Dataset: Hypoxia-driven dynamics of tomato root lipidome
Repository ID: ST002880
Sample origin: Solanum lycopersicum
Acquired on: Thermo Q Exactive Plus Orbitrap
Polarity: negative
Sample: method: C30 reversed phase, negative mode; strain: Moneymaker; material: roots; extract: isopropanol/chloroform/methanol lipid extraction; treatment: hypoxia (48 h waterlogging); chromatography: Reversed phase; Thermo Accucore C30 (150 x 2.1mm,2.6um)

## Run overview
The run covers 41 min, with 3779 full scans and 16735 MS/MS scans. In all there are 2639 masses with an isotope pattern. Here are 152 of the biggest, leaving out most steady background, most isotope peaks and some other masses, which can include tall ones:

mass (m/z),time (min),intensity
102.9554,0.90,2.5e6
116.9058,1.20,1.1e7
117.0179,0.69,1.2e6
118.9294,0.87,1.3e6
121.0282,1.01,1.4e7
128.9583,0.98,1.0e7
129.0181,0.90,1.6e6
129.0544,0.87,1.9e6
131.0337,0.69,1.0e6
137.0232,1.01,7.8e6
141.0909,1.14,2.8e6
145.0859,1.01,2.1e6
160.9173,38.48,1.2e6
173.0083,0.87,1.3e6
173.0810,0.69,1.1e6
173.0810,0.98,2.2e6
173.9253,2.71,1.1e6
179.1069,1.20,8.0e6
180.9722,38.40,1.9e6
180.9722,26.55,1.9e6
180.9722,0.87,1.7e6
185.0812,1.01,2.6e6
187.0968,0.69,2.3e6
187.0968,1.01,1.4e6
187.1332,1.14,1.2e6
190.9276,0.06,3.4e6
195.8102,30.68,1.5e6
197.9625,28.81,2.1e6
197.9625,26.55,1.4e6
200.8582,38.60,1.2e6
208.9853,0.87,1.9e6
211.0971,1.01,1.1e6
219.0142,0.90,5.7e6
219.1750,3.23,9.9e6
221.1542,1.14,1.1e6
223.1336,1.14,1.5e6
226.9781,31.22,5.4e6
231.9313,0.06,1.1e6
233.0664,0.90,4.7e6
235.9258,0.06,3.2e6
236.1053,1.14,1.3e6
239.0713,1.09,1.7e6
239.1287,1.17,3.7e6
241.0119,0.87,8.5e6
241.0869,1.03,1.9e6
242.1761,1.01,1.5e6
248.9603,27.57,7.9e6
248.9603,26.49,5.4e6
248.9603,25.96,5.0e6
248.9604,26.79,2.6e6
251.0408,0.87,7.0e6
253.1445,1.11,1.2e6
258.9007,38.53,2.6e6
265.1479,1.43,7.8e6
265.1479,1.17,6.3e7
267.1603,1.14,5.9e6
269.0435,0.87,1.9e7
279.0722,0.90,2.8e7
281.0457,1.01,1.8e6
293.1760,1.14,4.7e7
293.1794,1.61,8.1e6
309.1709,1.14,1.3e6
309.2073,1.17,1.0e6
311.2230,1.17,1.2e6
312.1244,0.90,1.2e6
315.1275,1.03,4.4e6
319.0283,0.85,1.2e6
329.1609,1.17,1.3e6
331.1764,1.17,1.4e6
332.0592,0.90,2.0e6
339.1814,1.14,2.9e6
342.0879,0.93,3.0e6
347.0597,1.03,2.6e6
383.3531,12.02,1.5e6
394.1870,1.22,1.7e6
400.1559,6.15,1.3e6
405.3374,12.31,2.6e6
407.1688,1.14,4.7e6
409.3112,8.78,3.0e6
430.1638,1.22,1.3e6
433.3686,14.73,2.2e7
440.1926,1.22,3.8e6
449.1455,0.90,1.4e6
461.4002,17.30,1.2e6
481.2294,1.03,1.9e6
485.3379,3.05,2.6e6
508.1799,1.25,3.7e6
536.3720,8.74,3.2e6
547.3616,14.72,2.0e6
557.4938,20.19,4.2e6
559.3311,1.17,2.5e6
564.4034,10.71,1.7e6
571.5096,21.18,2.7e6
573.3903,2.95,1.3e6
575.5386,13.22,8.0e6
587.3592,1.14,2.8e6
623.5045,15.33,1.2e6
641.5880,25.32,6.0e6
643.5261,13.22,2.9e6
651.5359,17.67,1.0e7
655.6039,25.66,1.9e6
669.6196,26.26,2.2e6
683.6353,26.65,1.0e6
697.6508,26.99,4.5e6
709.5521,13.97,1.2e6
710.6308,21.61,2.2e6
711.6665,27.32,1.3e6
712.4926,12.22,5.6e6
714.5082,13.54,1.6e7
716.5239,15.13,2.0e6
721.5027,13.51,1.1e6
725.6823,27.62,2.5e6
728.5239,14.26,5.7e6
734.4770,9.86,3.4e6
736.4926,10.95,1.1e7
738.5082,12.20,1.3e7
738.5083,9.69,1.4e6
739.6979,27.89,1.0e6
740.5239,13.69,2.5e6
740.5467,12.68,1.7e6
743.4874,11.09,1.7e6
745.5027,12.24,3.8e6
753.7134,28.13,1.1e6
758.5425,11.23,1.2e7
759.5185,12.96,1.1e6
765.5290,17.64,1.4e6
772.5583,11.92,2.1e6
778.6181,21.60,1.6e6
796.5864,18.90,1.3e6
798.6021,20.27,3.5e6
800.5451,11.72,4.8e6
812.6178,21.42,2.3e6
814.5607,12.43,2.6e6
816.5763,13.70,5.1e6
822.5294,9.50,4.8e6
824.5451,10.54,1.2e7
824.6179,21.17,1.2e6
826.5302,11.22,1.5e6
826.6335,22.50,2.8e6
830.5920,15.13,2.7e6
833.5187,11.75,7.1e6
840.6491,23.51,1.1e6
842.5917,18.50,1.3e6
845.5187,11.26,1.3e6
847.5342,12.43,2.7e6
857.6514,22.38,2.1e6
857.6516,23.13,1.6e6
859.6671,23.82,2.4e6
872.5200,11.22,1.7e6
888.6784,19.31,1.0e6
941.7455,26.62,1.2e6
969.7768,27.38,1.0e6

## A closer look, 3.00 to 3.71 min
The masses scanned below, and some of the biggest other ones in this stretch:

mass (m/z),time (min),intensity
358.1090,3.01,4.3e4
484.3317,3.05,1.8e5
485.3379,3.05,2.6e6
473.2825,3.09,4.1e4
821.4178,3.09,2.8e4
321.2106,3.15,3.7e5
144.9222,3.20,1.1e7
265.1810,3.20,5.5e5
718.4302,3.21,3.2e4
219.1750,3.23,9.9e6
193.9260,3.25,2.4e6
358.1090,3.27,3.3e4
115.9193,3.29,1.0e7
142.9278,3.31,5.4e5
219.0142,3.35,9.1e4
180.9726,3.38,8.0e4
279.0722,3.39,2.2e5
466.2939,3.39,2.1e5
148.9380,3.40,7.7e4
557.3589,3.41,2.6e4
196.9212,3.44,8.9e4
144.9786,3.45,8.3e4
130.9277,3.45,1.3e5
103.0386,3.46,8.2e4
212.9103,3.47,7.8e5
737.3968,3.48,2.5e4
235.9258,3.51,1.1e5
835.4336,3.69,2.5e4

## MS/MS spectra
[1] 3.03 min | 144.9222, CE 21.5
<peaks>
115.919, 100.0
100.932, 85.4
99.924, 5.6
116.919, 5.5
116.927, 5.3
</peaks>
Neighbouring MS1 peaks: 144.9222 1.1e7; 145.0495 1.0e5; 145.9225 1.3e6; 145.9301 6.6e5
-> Likely inorganic or metal-containing ion. (p = 0.80)

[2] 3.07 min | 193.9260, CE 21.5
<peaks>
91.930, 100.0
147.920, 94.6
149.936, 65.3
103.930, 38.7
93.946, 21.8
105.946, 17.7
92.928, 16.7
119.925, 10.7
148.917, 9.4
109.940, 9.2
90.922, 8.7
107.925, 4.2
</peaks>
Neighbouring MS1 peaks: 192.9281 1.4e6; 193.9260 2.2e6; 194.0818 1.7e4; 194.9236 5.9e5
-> Likely inorganic or metal-containing ion. (p = 0.80)

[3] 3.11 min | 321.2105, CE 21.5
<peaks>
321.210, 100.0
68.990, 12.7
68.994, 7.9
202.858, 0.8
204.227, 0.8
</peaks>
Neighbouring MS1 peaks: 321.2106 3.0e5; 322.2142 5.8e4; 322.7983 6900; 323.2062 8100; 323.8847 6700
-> Best ion formula, uncertain: C16H33O4S-. A better scan would help confirm this.

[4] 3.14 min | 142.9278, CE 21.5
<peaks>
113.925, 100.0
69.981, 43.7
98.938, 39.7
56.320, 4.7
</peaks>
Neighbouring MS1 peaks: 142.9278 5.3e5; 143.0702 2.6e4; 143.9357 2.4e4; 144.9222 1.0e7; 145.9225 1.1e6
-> Likely inorganic or metal-containing ion. A better scan would help confirm this. (p = 0.78)

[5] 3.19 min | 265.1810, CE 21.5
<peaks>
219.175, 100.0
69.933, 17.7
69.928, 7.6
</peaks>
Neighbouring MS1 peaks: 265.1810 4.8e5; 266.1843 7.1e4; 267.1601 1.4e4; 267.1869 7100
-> Composition C16H25O3-; not identified further. (p = 0.97).
Peaks: m/z 219.175 C15H23O-

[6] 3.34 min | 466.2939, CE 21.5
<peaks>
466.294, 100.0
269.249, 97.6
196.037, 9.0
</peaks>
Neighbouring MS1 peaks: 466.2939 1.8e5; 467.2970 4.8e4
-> LPE 17:0, C22H46NO7P, [M-H]-; lysophosphatidylethanolamine by its class-specific fragments.
Peaks: m/z 196.037 C5H11NO5P-; m/z 269.249 C17H33O2-; m/z 466.294 C22H45NO7P- (precursor)

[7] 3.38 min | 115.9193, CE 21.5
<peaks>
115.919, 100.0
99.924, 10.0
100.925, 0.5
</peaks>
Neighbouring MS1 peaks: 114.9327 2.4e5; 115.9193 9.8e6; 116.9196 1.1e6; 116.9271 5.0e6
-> Likely inorganic or metal-containing ion. A better scan would help confirm this. (p = 0.78)

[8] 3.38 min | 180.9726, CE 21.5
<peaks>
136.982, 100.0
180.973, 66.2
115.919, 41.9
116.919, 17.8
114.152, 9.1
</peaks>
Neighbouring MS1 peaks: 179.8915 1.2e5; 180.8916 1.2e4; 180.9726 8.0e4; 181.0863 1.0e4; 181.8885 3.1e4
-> Likely inorganic or metal-containing ion. (p = 0.80)

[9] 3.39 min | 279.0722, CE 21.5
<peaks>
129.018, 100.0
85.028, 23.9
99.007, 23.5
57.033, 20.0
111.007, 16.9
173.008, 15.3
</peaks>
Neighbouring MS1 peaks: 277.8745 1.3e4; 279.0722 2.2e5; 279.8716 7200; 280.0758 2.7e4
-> Composition C10H15O9-; not identified further.

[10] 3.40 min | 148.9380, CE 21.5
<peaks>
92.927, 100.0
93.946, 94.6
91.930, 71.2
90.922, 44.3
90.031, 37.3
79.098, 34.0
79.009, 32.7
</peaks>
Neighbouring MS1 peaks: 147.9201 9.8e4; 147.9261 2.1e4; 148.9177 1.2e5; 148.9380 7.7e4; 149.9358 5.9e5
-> Likely inorganic or metal-containing ion. (p = 0.80) The spectrum may be mixed.

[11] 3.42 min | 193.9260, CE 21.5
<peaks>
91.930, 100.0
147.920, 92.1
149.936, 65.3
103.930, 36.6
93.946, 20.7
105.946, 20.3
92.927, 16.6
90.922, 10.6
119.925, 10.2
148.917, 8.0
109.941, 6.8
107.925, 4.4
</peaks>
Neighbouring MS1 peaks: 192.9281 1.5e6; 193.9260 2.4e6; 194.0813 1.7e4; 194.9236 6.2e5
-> Likely inorganic or metal-containing ion. (p = 0.80)

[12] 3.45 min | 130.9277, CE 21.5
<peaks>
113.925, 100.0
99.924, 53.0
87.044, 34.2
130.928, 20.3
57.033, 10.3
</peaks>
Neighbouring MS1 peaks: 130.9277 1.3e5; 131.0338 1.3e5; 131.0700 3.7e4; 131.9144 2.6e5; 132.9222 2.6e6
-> Likely inorganic or metal-containing ion. (p = 0.80) The spectrum may be mixed.

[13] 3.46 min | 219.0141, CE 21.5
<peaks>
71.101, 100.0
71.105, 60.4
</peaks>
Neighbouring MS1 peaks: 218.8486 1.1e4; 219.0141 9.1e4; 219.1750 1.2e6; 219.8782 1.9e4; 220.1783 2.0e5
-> Likely inorganic or metal-containing ion. A better scan would help confirm this. (p = 0.78) The spectrum may be mixed.

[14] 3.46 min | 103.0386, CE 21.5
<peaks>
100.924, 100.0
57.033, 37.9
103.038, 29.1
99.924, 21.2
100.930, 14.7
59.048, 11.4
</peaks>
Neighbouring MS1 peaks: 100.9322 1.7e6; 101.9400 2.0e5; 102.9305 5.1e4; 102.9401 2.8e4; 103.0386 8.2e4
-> Precursor loses CH2O2 to 57.033. No formula scored well. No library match. The spectrum may be mixed.

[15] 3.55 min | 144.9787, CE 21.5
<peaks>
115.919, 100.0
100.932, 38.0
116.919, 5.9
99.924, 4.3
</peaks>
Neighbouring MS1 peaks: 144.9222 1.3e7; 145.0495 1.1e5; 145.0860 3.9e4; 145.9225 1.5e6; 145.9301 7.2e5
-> Likely inorganic or metal-containing ion. (p = 0.80) The spectrum may be mixed.

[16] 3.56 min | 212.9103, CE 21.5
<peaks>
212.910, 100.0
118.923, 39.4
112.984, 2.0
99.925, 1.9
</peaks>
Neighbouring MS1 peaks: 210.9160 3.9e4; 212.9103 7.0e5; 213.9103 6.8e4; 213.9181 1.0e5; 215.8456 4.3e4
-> Likely inorganic or metal-containing ion. (p = 0.80)

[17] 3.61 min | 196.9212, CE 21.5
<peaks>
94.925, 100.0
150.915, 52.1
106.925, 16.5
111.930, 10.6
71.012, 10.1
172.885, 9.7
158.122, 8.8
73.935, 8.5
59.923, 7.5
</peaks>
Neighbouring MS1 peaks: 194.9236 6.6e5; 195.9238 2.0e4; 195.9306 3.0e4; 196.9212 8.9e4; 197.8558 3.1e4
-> Likely inorganic or metal-containing ion. A better scan would help confirm this. (p = 0.78)

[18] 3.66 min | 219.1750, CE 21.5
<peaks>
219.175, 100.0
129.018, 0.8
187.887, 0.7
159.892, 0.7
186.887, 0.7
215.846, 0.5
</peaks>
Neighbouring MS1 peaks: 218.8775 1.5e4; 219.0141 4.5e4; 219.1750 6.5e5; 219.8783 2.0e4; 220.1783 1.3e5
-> Best ion formula, uncertain: C15H23O-. A better scan would help confirm this.

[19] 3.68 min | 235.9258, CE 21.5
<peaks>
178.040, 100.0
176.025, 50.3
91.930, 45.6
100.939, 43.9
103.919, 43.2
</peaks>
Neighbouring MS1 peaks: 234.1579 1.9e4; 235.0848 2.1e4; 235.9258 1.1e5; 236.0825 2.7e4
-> Likely inorganic or metal-containing ion. A better scan would help confirm this. (p = 0.78)

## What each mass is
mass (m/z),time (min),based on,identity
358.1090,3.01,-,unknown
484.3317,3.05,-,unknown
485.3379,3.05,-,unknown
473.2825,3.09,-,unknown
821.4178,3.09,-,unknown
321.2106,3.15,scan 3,tentatively C16H33O4S-
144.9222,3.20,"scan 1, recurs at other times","probably an inorganic or metal-containing ion (perhaps background, or a peak's tail)"
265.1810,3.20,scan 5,C16H25O3-
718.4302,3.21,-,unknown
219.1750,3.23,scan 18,tentatively C15H23O-
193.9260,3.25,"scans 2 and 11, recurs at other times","probably an inorganic or metal-containing ion (perhaps background, or a peak's tail)"
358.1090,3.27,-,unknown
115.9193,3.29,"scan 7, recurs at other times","probably an inorganic or metal-containing ion (perhaps background, or a peak's tail)"
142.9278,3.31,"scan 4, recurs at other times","probably an inorganic or metal-containing ion (perhaps background, or a peak's tail)"
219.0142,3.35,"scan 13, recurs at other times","probably an inorganic or metal-containing ion (perhaps background, or a peak's tail)"
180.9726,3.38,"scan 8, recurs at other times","probably an inorganic or metal-containing ion (perhaps background, or a peak's tail)"
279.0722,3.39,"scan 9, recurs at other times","probably C10H15O9- (perhaps background, or a peak's tail)"
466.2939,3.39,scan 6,"LPE 17:0, C22H46NO7P [M-H]-"
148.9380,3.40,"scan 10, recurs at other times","probably an inorganic or metal-containing ion (perhaps background, or a peak's tail)"
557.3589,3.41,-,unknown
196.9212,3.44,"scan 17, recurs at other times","probably an inorganic or metal-containing ion (perhaps background, or a peak's tail)"
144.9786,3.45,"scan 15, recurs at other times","probably an inorganic or metal-containing ion (perhaps background, or a peak's tail)"
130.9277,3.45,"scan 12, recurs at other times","probably an inorganic or metal-containing ion (perhaps background, or a peak's tail)"
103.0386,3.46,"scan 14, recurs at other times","unknown (perhaps background, or a peak's tail)"
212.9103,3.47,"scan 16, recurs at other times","probably an inorganic or metal-containing ion (perhaps background, or a peak's tail)"
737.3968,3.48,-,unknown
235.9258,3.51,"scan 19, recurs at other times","probably an inorganic or metal-containing ion (perhaps background, or a peak's tail)"
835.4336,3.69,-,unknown